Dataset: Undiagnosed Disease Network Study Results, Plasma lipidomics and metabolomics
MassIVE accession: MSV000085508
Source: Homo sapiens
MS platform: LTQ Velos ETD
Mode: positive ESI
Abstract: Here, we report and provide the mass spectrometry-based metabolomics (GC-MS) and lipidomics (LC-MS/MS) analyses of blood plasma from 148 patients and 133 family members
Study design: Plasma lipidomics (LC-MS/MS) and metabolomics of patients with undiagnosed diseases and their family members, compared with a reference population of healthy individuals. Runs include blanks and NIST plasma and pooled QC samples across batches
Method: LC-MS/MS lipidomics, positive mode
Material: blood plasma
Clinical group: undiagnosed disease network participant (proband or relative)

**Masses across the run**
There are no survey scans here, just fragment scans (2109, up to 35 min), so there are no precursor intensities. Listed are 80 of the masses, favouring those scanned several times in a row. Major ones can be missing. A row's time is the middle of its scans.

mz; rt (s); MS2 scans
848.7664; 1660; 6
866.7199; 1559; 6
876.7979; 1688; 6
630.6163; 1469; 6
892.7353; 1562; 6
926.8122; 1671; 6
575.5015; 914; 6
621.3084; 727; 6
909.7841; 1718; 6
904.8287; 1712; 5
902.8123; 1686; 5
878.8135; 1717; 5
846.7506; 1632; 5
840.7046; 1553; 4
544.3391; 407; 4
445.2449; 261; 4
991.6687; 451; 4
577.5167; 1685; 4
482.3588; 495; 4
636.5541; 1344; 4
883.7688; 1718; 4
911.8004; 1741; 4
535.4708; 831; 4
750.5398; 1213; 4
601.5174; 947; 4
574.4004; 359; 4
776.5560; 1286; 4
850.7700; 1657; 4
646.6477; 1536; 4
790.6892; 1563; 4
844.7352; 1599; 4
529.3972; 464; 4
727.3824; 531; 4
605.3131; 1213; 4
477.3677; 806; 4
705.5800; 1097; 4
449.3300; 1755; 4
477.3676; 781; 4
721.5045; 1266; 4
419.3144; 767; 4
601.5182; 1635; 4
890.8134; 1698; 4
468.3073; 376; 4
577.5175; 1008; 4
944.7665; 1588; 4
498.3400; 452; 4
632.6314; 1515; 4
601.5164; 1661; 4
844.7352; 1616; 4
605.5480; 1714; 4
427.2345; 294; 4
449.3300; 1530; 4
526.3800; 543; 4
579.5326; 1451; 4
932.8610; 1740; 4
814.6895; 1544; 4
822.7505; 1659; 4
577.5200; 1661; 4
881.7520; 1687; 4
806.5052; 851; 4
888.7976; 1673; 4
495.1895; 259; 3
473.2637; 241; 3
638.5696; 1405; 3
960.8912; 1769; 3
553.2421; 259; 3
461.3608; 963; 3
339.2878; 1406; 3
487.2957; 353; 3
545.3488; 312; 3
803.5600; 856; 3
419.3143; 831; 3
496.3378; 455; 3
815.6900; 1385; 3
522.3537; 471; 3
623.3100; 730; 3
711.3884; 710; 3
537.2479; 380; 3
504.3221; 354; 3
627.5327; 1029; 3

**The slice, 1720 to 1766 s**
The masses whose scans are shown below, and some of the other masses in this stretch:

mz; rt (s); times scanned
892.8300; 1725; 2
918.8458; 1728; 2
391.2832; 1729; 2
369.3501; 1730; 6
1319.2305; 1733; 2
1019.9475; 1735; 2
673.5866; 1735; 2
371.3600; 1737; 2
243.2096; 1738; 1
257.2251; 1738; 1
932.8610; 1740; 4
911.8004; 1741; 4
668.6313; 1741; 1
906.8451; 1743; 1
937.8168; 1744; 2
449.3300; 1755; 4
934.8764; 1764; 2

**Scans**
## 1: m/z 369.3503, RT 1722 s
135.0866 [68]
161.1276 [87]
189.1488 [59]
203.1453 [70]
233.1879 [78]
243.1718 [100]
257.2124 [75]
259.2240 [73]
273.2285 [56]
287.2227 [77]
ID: Composition C27H45+; not identified further. A better scan would help confirm this. Some main peaks are unassigned, so the spectrum may be mixed.

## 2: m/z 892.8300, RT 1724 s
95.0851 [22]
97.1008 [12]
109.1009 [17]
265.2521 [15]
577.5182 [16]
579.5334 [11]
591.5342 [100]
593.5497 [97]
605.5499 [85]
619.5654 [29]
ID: Lipid: TG 53:1 (C56H106O6, [M+NH4]+).
Assigned peaks: 95.0851 = C7H11+ | 97.1008 = C7H13+ | 109.1009 = C8H13+ | 265.2521 = C18H33O+ | 577.5182 = C37H69O4+ | 579.5334 = C37H71O4+ | 591.5342 = C38H71O4+ | 593.5497 = C38H73O4+ | 605.5499 = C39H73O4+ | 619.5654 = C40H75O4+

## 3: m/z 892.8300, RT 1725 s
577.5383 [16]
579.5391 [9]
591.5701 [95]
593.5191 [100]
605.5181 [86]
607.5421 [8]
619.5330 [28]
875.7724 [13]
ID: Ion formula probably C56H110NO6+.

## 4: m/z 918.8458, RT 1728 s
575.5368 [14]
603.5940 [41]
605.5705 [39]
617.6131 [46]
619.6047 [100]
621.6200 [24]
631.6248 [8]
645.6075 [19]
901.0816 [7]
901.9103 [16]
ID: Ion formula probably C58H112NO6+.

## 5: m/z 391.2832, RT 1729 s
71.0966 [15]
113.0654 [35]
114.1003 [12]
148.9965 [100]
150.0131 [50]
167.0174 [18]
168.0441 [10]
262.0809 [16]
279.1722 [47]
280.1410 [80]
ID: Ion formula probably C24H39O4+. A better scan would help confirm this. Some main peaks are unassigned, so the spectrum may be mixed.

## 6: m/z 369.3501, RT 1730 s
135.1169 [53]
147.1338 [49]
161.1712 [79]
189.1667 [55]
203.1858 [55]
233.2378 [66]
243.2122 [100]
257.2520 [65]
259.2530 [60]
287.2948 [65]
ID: Ion formula probably C27H45+. A better scan would help confirm this. Some main peaks are unassigned, so the spectrum may be mixed.

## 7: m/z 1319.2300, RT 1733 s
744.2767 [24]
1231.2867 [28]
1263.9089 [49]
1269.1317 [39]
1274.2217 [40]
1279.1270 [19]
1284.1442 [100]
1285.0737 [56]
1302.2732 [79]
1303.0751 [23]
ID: Composition C90H160NO4+; not identified further. Another ion of the same compound would help confirm this. Some main peaks are unassigned, so the spectrum may be mixed.

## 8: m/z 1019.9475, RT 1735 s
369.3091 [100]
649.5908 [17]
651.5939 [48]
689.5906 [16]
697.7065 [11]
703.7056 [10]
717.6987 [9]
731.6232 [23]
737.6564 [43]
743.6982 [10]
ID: Ion formula probably C72H123O2+. A better scan would help confirm this. Some main peaks are unassigned, so the spectrum may be mixed.

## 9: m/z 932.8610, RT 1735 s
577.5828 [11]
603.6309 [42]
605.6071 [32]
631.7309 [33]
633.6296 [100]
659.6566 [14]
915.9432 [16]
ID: Ion formula probably C59H114NO6+.

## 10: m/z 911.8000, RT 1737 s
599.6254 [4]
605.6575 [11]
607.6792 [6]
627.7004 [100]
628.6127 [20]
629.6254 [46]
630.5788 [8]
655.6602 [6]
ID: Composition C57H108NaO6+; not identified further. A better scan would help confirm this.

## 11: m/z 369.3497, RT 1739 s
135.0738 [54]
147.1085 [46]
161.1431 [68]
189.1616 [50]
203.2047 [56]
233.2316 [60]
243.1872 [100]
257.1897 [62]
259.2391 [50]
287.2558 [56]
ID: Ion formula probably C27H45+. A better scan would help confirm this. Some main peaks are unassigned, so the spectrum may be mixed.

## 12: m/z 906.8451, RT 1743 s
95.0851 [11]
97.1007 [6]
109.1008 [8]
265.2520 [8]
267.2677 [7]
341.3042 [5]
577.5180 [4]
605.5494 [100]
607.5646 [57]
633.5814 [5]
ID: Lipid: TG 54:1 (C57H108O6, [M+NH4]+). Sum composition; the individual chains are not resolved.
Assigned peaks: 95.0851 = C7H11+ | 97.1007 = C7H13+ | 109.1008 = C8H13+ | 265.2520 = C18H33O+ | 267.2677 = C18H35O+ | 341.3042 = C21H41O3+ | 577.5180 = C37H69O4+ | 605.5494 = C39H73O4+ | 607.5646 = C39H75O4+ | 633.5814 = C41H77O4+

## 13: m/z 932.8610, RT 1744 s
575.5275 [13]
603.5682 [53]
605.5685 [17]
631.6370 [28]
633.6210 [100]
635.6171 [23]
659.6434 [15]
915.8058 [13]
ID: Ion formula probably C59H114NO6+.

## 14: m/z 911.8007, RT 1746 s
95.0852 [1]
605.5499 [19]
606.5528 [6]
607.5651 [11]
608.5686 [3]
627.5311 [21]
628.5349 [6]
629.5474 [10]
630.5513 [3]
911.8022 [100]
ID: Elutes with scan 12, and together they fit one molecule, C57H108O6, as [M+NH4]+ there and [M+Na]+ here. So this ion is probably C57H108NaO6+.
Assigned peaks: 95.0852 = C7H11+ | 605.5499 = C39H73O4+ | 607.5651 = C39H75O4+ | 627.5311 = C39H72NaO4+ | 911.8022 = C57H108NaO6+ (precursor)

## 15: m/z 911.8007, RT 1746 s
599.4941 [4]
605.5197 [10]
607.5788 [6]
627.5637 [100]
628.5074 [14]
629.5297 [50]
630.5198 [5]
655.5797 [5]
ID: Comes out with scan 12, and the two masses fit one molecule, C57H108O6, as [M+NH4]+ there and [M+Na]+ here. That would make the ion C57H108NaO6+.

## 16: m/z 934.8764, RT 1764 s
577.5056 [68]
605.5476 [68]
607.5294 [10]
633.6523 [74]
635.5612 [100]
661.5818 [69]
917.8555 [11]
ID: Composition C59H116NO6+; not identified further. Class: Glycerolipids.
Assigned peaks: 577.5056 = C36H67NO4+• | 605.5476 = C39H73O4+ | 607.5294 = C38H71O5+ | 633.6523 = C43H85O2+ | 635.5612 = C40H75O5+

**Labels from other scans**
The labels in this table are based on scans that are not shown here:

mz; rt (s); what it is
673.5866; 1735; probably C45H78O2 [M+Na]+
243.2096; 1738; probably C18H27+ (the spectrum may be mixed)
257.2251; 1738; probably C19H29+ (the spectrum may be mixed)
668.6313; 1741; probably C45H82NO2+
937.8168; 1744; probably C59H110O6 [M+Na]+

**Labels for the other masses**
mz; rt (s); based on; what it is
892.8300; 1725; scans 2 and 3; TG 53:1, C56H106O6 [M+NH4]+
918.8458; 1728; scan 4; tentatively C58H112NO6+
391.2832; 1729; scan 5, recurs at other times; tentatively C24H39O4+ (the spectrum may be mixed) (perhaps background, or a peak's tail)
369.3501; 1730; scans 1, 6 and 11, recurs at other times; probably C27H45+ (the spectrum may be mixed) (perhaps background, or a peak's tail)
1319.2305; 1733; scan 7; probably C90H160NO4+ (the spectrum may be mixed)
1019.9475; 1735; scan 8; tentatively C72H123O2+ (the spectrum may be mixed)
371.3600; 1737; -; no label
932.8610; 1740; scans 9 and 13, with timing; probably [M+NH4]+ of the molecule that gives 937.8168 (C59H110O6)
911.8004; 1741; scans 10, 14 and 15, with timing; probably [M+Na]+ of the molecule that gives 906.8451 (TG 54:1)
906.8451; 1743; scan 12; TG 54:1, C57H108O6 [M+NH4]+
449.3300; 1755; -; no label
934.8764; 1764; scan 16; C59H116NO6+

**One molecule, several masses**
- At 1743 s, 2 masses probably come from one molecule, TG 54:1 (C57H108O6): 906.8451 [M+NH4]+ and 911.8004 [M+Na]+.
- At 1744 s, 2 masses probably come from one molecule, C59H110O6: 937.8168 [M+Na]+ and 932.8610 [M+NH4]+.